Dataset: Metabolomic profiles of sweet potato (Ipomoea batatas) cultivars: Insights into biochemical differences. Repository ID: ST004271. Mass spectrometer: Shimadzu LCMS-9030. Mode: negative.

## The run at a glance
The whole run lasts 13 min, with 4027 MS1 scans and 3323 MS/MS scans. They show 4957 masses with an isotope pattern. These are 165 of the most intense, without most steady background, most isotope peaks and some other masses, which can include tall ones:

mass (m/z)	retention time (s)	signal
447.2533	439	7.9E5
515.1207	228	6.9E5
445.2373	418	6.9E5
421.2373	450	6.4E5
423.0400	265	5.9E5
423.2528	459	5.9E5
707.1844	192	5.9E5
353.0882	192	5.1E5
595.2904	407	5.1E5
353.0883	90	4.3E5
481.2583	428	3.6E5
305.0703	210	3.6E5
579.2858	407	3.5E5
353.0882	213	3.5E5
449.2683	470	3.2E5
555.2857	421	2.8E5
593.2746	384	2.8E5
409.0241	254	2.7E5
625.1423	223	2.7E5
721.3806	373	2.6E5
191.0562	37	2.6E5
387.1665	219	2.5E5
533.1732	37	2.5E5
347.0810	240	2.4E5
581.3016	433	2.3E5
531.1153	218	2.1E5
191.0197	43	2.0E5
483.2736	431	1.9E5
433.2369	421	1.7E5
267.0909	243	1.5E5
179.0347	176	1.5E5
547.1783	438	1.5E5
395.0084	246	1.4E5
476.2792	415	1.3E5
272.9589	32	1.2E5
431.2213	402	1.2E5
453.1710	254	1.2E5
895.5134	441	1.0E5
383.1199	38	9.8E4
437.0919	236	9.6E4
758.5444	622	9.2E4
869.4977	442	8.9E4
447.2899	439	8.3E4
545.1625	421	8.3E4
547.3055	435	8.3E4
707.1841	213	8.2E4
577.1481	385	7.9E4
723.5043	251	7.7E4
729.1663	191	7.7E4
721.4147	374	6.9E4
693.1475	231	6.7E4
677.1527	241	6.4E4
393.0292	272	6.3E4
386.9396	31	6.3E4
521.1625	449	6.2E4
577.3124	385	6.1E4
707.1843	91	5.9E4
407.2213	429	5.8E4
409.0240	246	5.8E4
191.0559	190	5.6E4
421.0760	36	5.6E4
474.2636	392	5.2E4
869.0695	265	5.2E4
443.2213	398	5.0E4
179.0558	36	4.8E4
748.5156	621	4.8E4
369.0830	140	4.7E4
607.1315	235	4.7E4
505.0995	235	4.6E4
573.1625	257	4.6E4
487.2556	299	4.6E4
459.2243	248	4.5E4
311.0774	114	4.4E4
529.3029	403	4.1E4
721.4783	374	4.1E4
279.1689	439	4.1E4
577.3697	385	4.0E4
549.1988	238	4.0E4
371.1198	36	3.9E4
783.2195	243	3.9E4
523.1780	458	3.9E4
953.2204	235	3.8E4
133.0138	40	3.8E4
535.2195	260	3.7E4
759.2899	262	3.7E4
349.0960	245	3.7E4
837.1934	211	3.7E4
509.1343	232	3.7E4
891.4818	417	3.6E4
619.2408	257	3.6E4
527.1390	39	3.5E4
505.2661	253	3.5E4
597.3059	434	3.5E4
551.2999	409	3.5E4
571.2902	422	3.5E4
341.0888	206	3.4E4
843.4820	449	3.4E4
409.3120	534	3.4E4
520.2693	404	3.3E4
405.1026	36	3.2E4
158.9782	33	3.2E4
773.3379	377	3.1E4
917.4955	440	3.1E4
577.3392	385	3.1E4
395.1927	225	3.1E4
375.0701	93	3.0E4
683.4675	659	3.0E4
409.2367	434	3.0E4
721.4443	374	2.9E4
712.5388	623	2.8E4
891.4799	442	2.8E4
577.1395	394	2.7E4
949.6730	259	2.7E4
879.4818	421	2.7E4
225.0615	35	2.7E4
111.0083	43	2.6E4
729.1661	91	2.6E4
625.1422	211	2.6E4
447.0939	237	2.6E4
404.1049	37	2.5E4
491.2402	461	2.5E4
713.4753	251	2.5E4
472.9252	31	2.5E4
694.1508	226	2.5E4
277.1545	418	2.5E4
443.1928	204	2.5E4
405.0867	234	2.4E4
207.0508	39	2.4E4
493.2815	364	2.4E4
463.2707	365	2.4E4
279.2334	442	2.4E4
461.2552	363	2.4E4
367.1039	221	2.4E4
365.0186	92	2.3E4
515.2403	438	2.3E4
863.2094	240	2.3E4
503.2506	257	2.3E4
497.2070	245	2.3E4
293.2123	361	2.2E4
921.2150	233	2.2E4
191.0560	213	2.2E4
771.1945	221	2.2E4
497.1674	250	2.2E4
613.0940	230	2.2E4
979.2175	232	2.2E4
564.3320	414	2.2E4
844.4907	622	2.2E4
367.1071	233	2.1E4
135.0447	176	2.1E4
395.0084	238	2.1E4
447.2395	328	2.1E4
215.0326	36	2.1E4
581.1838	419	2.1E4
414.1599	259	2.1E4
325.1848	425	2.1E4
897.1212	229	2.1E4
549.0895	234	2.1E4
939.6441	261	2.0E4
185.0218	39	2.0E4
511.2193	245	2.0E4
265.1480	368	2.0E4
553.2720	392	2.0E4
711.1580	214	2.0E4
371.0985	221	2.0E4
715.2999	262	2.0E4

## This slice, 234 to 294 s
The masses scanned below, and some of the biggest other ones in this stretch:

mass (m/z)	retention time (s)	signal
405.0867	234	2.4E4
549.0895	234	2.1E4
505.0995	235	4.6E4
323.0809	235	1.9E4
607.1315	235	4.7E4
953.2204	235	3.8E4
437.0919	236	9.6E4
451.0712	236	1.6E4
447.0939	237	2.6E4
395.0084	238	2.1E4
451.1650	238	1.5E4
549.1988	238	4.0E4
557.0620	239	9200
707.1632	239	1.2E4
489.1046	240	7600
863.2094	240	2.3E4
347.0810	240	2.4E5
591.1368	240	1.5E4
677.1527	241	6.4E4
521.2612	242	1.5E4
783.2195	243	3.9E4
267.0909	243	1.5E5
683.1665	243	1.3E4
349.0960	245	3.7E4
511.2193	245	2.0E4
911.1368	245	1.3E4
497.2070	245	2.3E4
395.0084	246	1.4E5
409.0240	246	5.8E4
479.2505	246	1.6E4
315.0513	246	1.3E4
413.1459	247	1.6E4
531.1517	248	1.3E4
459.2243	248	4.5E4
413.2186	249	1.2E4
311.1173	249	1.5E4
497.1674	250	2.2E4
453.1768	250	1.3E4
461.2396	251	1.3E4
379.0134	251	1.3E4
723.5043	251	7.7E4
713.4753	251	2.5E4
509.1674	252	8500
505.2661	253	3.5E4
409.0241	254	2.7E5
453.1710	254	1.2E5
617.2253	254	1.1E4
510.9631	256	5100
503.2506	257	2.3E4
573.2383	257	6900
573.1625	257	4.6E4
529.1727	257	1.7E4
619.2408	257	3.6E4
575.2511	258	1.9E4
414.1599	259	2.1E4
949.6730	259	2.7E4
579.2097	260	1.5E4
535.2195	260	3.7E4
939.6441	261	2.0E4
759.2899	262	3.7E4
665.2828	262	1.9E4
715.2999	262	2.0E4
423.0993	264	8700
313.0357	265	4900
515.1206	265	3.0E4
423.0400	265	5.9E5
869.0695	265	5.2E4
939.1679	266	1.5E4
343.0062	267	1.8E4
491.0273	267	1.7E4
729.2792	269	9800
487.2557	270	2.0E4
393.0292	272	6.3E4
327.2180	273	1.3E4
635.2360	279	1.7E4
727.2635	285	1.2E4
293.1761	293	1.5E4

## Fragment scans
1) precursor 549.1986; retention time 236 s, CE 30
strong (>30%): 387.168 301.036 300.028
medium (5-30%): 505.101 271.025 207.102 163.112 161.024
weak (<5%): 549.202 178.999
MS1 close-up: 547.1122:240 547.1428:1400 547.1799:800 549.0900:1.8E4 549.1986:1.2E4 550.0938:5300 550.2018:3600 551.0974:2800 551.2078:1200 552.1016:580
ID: Composition C27H33O12-; not identified further. Confidence 0.99.
Fragment ions: 161.024 C9H5O3-; 163.112 C11H15O-; 207.102 C12H15O3-; 300.028 C15H8O7-•; 301.036 C15H9O7-; 387.168 C18H27O9- loss of C9H6O3; 549.202 C27H33O12- precursor

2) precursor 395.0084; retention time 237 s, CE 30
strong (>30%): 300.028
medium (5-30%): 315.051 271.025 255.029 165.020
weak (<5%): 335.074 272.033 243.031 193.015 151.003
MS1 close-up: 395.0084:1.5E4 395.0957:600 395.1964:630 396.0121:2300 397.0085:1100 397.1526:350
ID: Likely formula C16H12O10S ([M-H]-, ion C16H11O10S-). Confidence 0.99.
Structure candidates for C16H12O10S [M-H]-, most likely first: Persicarin, COc1cc(-c2oc3cc(O)cc(O)c3c(=O)c2OS(=O)(=O)O)ccc1O: 0.07; COc1c(-c2ccc(O)c(OS(=O)(=O)O)c2)oc2cc(O)cc(O)c2c1=O (in silico): 0.07; Tamarixetin 3-O-sulfate, COc1ccc(-c2oc3cc(O)cc(O)c3c(=O)c2OS(=O)(=O)O)cc1O: 0.05; something else: 0.81
Fragment ions: 165.020 C8H5O4-; 300.028 C15H8O7-•; 315.051 C16H11O7- loss of SO3

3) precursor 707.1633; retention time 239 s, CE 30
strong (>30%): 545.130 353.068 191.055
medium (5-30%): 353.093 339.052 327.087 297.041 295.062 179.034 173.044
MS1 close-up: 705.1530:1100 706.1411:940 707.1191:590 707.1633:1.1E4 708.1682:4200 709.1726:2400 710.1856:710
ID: Likely formula C35H32O16 ([M-H]-, ion C35H31O16-). Confidence 0.99. Likely class: 2-arylbenzofuran flavonoids.
Fragment ions: 179.034 C9H7O4-; 191.055 C7H11O6-; 295.062 C17H11O5-; 297.041 C16H9O6-; 327.087 C18H15O6-; 339.052 C18H11O7-; 353.068 C19H13O7-; 545.130 C26H25O13- loss of C9H6O3

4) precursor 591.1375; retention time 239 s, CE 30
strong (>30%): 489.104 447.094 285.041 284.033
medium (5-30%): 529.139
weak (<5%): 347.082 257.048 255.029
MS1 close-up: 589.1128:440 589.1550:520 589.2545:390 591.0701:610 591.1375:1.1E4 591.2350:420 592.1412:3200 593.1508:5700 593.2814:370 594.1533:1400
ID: C27H28O15, [M-H]-: CC(O)(CC(=O)O)CC(=O)OCC1OC(Oc2c(-c3ccc(O)cc3)oc3cc(O)cc(O)c3c2=O)C(O)C(O)C1O or an isomer (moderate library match).
Fragment ions: 284.033 C15H8O6-•; 285.041 C15H9O6-; 447.094 C21H19O11- loss of C6H8O4; 489.104 C23H21O12- loss of C4H6O3

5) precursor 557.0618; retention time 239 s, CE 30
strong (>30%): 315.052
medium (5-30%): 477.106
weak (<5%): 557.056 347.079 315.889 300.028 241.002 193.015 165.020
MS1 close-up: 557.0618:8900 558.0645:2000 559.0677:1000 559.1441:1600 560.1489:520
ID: Likely formula C22H22O15S ([M-H]-, ion C22H21O15S-). Confidence 0.99.
Fragment ions: 315.052 C16H11O7-; 557.056 C22H21O15S- precursor

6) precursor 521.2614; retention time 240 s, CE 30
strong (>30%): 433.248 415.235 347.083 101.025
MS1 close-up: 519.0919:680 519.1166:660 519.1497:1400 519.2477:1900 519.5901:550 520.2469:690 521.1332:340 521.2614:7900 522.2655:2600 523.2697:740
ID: Composition C24H41O12-; not identified further. Confidence 0.96.
Fragment ions: 101.025 C4H5O3-; 415.235 C21H35O8- loss of C3H6O4

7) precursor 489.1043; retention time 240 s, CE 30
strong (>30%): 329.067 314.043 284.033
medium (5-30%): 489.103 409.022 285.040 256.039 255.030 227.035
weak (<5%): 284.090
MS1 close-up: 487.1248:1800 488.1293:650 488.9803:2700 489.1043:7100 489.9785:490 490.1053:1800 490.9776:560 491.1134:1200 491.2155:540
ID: Appears at about the same time as scan 4, which has this ion among its fragments, so it may be a piece formed before the scan. Going by this scan only: Composition C23H21O12-; not identified further. Confidence 0.99.
Fragment ions: 227.035 C13H7O4-; 284.033 C15H8O6-•; 285.040 C15H9O6-; 314.043 C16H10O7-•; 329.067 C17H13O7- loss of C6H8O5; 489.103 C23H21O12- precursor

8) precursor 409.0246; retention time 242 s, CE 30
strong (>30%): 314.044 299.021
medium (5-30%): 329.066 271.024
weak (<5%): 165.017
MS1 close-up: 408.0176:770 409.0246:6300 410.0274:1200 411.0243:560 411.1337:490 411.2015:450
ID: Likely formula C17H14O10S ([M-H]-, ion C17H13O10S-). Confidence 0.99. Likely class: Flavonoids.
Fragment ions: 314.044 C16H10O7-•; 329.066 C17H13O7- loss of SO3

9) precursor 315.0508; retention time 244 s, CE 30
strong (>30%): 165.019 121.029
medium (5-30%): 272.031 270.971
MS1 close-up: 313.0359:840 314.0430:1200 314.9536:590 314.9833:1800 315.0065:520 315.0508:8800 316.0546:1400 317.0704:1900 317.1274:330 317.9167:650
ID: Likely Rhamnetin, COc1cc(O)c2c(=O)c(O)c(-c3ccc(O)c(O)c3)oc2c1 or a close isomer (C16H12O7, [M-H]-). Confidence 0.82.
Structure candidates for C16H12O7 [M-H]-, most likely first: Rhamnetin, COc1cc(O)c2c(=O)c(O)c(-c3ccc(O)c(O)c3)oc2c1: 0.41; Azaleatin, COc1cc(O)cc2oc(-c3ccc(O)c(O)c3)c(O)c(=O)c12: 0.03; something else: 0.56
Fragment ions: 121.029 C7H5O2- loss of C9H6O5; 165.019 C8H5O4- loss of C8H6O3; 272.031 C14H8O6-•

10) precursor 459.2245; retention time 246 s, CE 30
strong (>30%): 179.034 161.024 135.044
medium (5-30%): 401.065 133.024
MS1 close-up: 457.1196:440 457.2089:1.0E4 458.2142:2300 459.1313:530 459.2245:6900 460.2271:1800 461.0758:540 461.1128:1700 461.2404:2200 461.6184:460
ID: Tentative formulas, best first: C22H35O10- 0.88. Under C22H35O10-: fragment formulas: 179.034 C9H7O4-, 161.024 C9H5O3-, 135.044 C8H7O2-.

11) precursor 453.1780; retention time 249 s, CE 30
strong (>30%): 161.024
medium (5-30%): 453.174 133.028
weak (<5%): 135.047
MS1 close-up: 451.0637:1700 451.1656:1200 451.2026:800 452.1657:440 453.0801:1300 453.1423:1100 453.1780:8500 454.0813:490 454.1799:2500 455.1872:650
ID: Likely formula C22H30O10 ([M-H]-, ion C22H29O10-). Confidence 0.94.
Fragment ions: 161.024 C9H5O3-; 453.174 C22H29O10- precursor

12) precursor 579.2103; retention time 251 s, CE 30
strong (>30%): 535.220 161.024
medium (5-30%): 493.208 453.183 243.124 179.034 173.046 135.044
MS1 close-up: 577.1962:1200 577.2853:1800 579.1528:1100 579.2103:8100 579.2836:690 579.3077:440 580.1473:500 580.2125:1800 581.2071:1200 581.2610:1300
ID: Composition C28H35O13-; not identified further. Confidence 0.98.
Fragment ions: 161.024 C9H5O3-; 173.046 C7H9O5-; 179.034 C9H7O4-; 243.124 C12H19O5-; 493.208 C25H33O10- loss of C3H2O3; 535.220 C27H35O11- loss of CO2

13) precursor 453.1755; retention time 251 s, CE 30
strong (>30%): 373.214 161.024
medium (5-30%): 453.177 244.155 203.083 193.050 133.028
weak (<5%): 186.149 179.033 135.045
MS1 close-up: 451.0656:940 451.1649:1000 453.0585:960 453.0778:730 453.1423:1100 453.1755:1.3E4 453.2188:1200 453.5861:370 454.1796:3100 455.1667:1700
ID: Likely formula C22H30O10 ([M-H]-, ion C22H29O10-). This scan alone may not settle the call. Confidence 0.87.
Fragment ions: 161.024 C9H5O3-; 193.050 C10H9O4-; 453.177 C22H29O10- precursor

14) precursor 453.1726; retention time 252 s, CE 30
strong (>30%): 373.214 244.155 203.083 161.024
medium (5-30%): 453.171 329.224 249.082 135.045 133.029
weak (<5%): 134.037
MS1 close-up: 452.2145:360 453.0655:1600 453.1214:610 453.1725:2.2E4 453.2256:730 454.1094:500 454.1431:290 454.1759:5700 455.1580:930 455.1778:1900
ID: Likely formula C21H30N2O7S ([M-H]-, ion C21H29N2O7S-). Confidence 0.82.
Structure candidates for C21H30N2O7S [M-H]-, most likely first: O=C(CCCCCCCCCOS(=O)(=O)O)NC(Cc1c[nH]c2ccccc12)C(=O)O (in silico): 0.13; CC(CCCCCCCC(=O)NC(Cc1c[nH]c2ccccc12)C(=O)O)OS(=O)(=O)O (in silico): 0.05; something else: 0.82
Fragment ions: 133.029 C8H5O2-; 135.045 C8H7O2-; 161.024 C9H5O3-; 203.083 C11H11N2O2-; 244.155 C12H22NO4-; 329.224 C20H29N2O2- loss of CO5S; 373.214 C21H29N2O4- loss of SO3; 453.171 C21H29N2O7S- precursor

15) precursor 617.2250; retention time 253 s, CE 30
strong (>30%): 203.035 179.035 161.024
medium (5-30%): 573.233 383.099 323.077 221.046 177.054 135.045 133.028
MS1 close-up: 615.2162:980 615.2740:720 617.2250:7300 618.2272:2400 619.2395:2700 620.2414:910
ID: Likely formula C31H38O13 ([M-H]-, ion C31H37O13-). Confidence 0.81.
Fragment ions: 135.045 C8H7O2-; 161.024 C9H5O3-; 179.035 C9H7O4-; 203.035 C11H7O4-; 221.046 C11H9O5-; 323.077 C15H15O8-; 383.099 C17H19O10-; 573.233 C30H37O11- loss of CO2

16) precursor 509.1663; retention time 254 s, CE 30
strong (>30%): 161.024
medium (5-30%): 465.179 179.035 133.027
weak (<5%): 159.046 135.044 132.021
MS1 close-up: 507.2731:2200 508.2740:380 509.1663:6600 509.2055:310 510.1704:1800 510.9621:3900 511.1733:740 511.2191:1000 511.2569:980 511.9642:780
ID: Likely formula C24H30O12 ([M-H]-, ion C24H29O12-). Confidence 0.99.
Fragment ions: 161.024 C9H5O3-; 179.035 C9H7O4-

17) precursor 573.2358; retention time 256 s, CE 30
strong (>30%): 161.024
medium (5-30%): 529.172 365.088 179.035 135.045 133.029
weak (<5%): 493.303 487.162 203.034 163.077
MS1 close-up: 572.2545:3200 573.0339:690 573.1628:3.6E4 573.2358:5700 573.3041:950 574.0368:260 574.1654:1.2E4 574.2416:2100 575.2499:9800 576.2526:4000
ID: Tentative formulas, best first: C30H37O11- 0.92. Top candidate: [M-H]- of C30H38O11. Under C30H37O11-: assigned product ions: 529.172 C27H29O11-, 365.088 C17H17O9-, 179.035 C9H7O4-, 163.077 C10H11O2-, 161.024 C9H5O3-, 135.045 C8H7O2-, 133.029 C8H5O2-. The spectrum may be mixed.

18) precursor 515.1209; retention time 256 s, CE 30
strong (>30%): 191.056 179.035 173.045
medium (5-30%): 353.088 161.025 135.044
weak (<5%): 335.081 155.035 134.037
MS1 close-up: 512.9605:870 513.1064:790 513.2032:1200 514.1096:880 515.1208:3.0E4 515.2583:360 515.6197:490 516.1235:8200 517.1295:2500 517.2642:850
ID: Likely 3,4-di-O-caffeoylquinic acid, O=C(C=Cc1ccc(O)c(O)c1)OC1CC(O)(C(=O)O)CC(O)C1OC(=O)C=Cc1ccc(O)c(O)c1 (C25H24O12, [M-H]-). Confidence 0.70.
Structure candidates for C25H24O12 [M-H]-, most likely first: 3,4-di-O-caffeoylquinic acid, O=C(C=Cc1ccc(O)c(O)c1)OC1CC(O)(C(=O)O)CC(O)C1OC(=O)C=Cc1ccc(O)c(O)c1: 0.70; Isochlorogenic acid A, O=C(C=Cc1ccc(O)c(O)c1)OC1CC(O)(C(=O)O)CC(OC(=O)C=Cc2ccc(O)c(O)c2)C1O: 0.05; something else: 0.25
Fragment ions: 135.044 C8H7O2- (piece *C=Cc1ccc(O)c(O)c1); 161.025 C9H5O3- (piece *C(=O)C=Cc1ccc(O)c(O)c1); 173.045 C7H9O5-; 179.035 C9H7O4- caffeate; 191.056 C7H11O6- quinate; 353.088 C16H17O9- loss of C9H6O3

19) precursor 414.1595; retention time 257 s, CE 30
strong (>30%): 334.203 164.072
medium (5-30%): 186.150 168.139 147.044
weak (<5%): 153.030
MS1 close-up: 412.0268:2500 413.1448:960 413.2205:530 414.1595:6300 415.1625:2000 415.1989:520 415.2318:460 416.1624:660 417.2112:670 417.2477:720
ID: Likely formula C19H29NO7S ([M-H]-, ion C19H28NO7S-). Confidence 0.89.
Structure candidates for C19H29NO7S [M-H]-, most likely first: O=C(CCCCCCCCCOS(=O)(=O)O)NC(Cc1ccccc1)C(=O)O (in silico): 0.14; something else: 0.86
Fragment ions: 164.072 C9H10NO2-; 168.139 C10H18NO-; 186.150 C10H20NO2-; 334.203 C19H28NO4- loss of SO3

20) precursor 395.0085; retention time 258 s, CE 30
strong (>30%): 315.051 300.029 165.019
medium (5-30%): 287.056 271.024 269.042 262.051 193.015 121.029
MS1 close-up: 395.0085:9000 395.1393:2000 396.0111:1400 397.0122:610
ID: Likely formula C16H12O10S ([M-H]-, ion C16H11O10S-). Confidence 0.99.
Structure candidates for C16H12O10S [M-H]-, most likely first: Rhamnetin 3-O-sulfate, COc1cc(O)c2c(=O)c(OS(=O)(=O)O)c(-c3ccc(O)c(O)c3)oc2c1: 0.07; COc1cc(O)c2c(=O)c(O)c(-c3ccc(O)c(OS(=O)(=O)O)c3)oc2c1 (in silico): 0.07; something else: 0.86
Fragment ions: 121.029 C7H5O2-; 165.019 C8H5O4-; 193.015 C9H5O5-; 287.056 C15H11O6- loss of CO4S; 315.051 C16H11O7- loss of SO3

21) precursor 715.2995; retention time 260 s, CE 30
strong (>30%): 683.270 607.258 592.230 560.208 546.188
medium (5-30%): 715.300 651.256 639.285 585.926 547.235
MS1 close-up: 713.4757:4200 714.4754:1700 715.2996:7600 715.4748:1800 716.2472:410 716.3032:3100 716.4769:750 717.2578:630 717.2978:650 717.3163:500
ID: Precursor loses CH4O to 683.270. Tentative formulas, best first: C38H43N4O10- 0.11.

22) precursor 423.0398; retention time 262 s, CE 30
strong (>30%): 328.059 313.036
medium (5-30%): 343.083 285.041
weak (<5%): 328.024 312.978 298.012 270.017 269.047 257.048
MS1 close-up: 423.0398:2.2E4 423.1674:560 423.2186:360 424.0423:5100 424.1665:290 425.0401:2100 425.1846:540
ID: Composition C18H15O10S-; not identified further. Confidence 0.99.
Fragment ions: 285.041 C15H9O6- loss of C3H6O4S; 313.036 C16H9O7- loss of C2H6O3S; 328.059 C17H12O7-•; 343.083 C18H15O7- loss of SO3

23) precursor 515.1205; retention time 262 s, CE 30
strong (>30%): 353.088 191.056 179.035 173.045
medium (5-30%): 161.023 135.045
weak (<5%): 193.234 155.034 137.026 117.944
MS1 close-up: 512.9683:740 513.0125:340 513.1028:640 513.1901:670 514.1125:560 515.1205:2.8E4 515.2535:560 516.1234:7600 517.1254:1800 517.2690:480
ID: Likely 3,4-di-O-caffeoylquinic acid, O=C(C=Cc1ccc(O)c(O)c1)OC1CC(O)(C(=O)O)CC(O)C1OC(=O)C=Cc1ccc(O)c(O)c1 (C25H24O12, [M-H]-). Confidence 0.70.
Structure candidates for C25H24O12 [M-H]-, most likely first: 3,4-di-O-caffeoylquinic acid, O=C(C=Cc1ccc(O)c(O)c1)OC1CC(O)(C(=O)O)CC(O)C1OC(=O)C=Cc1ccc(O)c(O)c1: 0.70; Isochlorogenic acid A, O=C(C=Cc1ccc(O)c(O)c1)OC1CC(O)(C(=O)O)CC(OC(=O)C=Cc2ccc(O)c(O)c2)C1O: 0.05; something else: 0.25
Fragment ions: 135.045 C8H7O2- (piece *C=Cc1ccc(O)c(O)c1); 161.023 C9H5O3- (piece *C(=O)C=Cc1ccc(O)c(O)c1); 173.045 C7H9O5-; 179.035 C9H7O4- caffeate; 191.056 C7H11O6- quinate; 353.088 C16H17O9- loss of C9H6O3

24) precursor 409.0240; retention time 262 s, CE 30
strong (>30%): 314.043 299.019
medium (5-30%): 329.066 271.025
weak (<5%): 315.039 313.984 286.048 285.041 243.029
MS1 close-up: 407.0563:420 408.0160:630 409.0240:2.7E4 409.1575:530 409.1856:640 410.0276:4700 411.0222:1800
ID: Likely formula C17H14O10S ([M-H]-, ion C17H13O10S-). Confidence 0.99.
Fragment ions: 314.043 C16H10O7-•; 329.066 C17H13O7- loss of SO3

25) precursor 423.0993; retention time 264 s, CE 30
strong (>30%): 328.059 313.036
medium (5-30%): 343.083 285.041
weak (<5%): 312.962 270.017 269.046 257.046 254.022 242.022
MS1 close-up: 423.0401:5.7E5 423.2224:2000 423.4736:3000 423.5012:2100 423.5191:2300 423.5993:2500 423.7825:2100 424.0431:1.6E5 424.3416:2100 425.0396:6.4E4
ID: Tentative formulas, best first: C17H19N4O7S- 0.32. The spectrum may be mixed.

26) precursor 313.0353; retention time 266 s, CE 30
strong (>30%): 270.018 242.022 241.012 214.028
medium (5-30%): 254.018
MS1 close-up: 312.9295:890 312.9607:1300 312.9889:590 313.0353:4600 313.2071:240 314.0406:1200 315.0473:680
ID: Elutes with scan 22, whose fragments include this mass, so it may be a piece formed before the scan. Without that clue: Composition C16H9O7-; not identified further. This scan alone may not settle the call.

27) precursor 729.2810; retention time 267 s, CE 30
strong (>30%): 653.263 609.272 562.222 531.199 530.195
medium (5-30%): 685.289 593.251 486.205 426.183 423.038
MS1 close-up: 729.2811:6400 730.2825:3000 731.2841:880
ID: Likely formula C38H42N4O11 ([M-H]-, ion C38H41N4O11-). Confidence 0.80.
Structure candidates for C38H42N4O11 [M-H]-, most likely first: C=CC1=C(C)C(Cc2[nH]c(C3c4[nH]c(Cc5[nH]c(C=O)c(C)c5CCOC(=O)CC(=O)O)c(C)c4C(=O)C3C(=O)OC)c(CCC(=O)O)c2C)NC1=O (in silico): 0.17; something else: 0.83
Fragment ions: 531.199 C26H31N2O10- loss of C12H10N2O; 562.222 C35H32NO6- loss of C3H9N3O5; 593.251 C32H37N2O9- loss of C6H4N2O2; 653.263 C36H37N4O8- loss of C2H4O3; 685.289 C37H41N4O9- loss of CO2

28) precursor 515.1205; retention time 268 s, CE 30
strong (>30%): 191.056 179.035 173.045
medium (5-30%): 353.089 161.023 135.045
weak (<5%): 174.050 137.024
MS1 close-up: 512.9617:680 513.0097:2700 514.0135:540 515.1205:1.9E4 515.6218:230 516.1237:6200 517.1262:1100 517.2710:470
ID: Composition C25H23O12-; not identified further. Confidence 1.00.
Fragment ions: 135.045 C8H7O2-; 173.045 C7H9O5-; 179.035 C9H7O4-; 191.056 C7H11O6-; 353.089 C16H17O9- loss of C9H6O3

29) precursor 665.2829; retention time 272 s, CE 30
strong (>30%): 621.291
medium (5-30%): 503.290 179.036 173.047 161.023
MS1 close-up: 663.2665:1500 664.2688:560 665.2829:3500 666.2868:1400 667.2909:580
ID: Tentative composition C33H45O14-. This scan alone may not settle the call. Confidence 0.79.
Fragment ions: 621.291 C32H45O12- loss of CO2

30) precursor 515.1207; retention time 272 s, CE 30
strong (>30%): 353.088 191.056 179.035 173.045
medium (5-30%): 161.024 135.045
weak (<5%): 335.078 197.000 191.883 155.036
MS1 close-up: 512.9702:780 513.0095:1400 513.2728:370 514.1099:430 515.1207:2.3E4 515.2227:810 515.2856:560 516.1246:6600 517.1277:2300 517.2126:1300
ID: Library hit: Isochlorogenic acid A; C25H24O12; [M-H]-; O=C(C=Cc1ccc(O)c(O)c1)OC1CC(O)(C(=O)O)CC(OC(=O)C=Cc2ccc(O)c(O)c2)C1O. The spectrum does not separate it from 3,4-di-O-caffeoylquinic acid (O=C(C=Cc1ccc(O)c(O)c1)OC1CC(O)(C(=O)O)CC(O)C1OC(=O)C=Cc1ccc(O)c(O)c1).
Fragment ions: 135.045 C8H7O2-; 161.024 C9H5O3-; 173.045 C7H9O5-; 179.035 C9H7O4-; 191.056 C7H11O6-; 335.078 C16H15O8- loss of C9H8O4; 353.088 C16H17O9- loss of C9H6O3

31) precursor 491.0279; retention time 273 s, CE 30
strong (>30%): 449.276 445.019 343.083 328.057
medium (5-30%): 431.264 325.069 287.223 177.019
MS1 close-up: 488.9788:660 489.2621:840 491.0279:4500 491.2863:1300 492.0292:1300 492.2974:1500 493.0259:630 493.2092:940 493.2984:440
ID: Elutes with scan 22, and the two masses fit one molecule, C18H16O10S, as [M-H]- there and [M-H+HCOONa]- here. That would make the ion C19H16NaO12S-.
Fragment ions: 177.019 C9H5O4-; 325.069 C16H14NaO6- loss of C3H2O6S; 343.083 C18H15O7- loss of CHNaO5S; 445.019 C18H14NaO10S- loss of CH2O2

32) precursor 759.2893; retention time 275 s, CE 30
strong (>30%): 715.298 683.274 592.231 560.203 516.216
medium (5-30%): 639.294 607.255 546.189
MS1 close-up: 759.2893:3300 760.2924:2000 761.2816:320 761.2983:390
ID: Precursor loses CO2 to 715.298. Tentative formulas, best first: C39H43N4O12- 0.12.

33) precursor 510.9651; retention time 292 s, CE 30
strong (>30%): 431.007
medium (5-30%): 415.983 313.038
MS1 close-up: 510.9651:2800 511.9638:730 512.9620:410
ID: Tentative composition C17H12NaO13S2-. This ion alone may not settle the call.

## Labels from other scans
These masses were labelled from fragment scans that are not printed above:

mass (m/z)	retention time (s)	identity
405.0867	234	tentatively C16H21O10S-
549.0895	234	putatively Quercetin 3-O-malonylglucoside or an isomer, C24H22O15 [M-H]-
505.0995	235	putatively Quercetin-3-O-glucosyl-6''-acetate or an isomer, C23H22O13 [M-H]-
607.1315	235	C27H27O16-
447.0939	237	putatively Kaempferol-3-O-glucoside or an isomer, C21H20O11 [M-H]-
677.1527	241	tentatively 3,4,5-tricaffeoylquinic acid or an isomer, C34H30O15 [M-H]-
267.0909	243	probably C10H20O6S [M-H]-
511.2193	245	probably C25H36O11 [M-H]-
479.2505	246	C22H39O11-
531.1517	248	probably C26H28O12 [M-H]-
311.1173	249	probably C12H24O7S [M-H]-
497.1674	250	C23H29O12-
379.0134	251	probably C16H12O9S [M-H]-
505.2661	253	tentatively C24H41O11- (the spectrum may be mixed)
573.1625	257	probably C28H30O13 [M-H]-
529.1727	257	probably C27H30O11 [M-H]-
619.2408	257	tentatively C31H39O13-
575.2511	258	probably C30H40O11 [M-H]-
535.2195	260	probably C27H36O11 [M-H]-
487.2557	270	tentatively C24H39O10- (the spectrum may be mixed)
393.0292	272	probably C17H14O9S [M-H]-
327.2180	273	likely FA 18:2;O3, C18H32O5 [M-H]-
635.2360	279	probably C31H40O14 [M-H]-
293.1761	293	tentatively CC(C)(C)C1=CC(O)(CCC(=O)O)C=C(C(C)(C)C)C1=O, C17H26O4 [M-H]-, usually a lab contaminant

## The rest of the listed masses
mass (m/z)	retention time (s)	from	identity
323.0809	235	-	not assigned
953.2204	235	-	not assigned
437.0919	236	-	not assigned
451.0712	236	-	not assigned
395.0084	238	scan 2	probably C16H12O10S [M-H]-
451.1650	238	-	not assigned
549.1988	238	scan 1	C27H33O12-
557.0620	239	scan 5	probably C22H22O15S [M-H]-
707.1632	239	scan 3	probably C35H32O16 [M-H]-
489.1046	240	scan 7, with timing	C23H21O12-, probably an in-source fragment of the molecule that gives 591.1368 (C27H28O15)
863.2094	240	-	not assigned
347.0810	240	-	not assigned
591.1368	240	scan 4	tentatively CC(O)(CC(=O)O)CC(=O)OCC1OC(Oc2c(-c3ccc(O)cc3)oc3cc(O)cc(O)c3c2=O)C(O)C(O)C1O or an isomer, C27H28O15 [M-H]-
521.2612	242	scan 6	C24H41O12-
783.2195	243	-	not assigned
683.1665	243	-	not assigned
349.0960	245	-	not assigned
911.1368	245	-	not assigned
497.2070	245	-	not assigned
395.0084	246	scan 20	probably C16H12O10S [M-H]-
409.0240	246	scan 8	probably C17H14O10S [M-H]-
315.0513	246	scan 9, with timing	likely Rhamnetin or an isomer, C16H12O7 [M-H]-, though it may just be an in-source fragment of the molecule that gives 395.0084 (C16H12O10S)
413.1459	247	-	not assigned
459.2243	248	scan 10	not assigned
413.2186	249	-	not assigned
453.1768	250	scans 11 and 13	probably C22H30O10 [M-H]-
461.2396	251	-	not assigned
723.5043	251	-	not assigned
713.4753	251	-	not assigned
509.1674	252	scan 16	probably C24H30O12 [M-H]-
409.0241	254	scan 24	probably C17H14O10S [M-H]-
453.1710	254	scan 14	probably C21H30N2O7S [M-H]-
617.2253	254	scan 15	probably C31H38O13 [M-H]-
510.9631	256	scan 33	tentatively C17H12NaO13S2-
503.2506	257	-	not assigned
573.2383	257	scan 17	not assigned
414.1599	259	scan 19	probably C19H29NO7S [M-H]-
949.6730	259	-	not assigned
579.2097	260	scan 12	C28H35O13-
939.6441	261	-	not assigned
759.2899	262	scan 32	not assigned
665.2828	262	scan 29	tentatively C33H45O14-
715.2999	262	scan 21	not assigned
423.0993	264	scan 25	not assigned
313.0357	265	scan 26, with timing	C16H9O7-, probably an in-source fragment of the molecule that gives 423.0400 (C18H16O10S)
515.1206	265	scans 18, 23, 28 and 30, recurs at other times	likely 3,4-di-O-caffeoylquinic acid, C25H24O12 [M-H]- (perhaps background, or a peak's tail)
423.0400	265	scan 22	C18H15O10S-, which with 491.0273, 869.0695 and 313.0357 fits [M-H]- of C18H16O10S
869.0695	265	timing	probably [2M+Na-2H]- of the molecule that gives 423.0400 (C18H16O10S)
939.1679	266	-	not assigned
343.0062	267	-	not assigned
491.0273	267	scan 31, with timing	probably [M-H+HCOONa]- of the molecule that gives 423.0400 (C18H16O10S)
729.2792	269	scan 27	probably C38H42N4O11 [M-H]-
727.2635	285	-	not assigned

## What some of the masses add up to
- At 240 s, 2 masses probably come from one molecule, tentatively CC(O)(CC(=O)O)CC(=O)OCC1OC(Oc2c(-c3ccc(O)cc3)oc3cc(O)cc(O)c3c2=O)C(O)C(O)C1O or an isomer (C27H28O15): 591.1368 [M-H]- and 489.1046 fragment.
- At 265 s, 4 masses probably come from one molecule, C18H16O10S: 423.0400 [M-H]-, 491.0273 [M-H+HCOONa]-, 869.0695 [2M+Na-2H]- and 313.0357 fragment.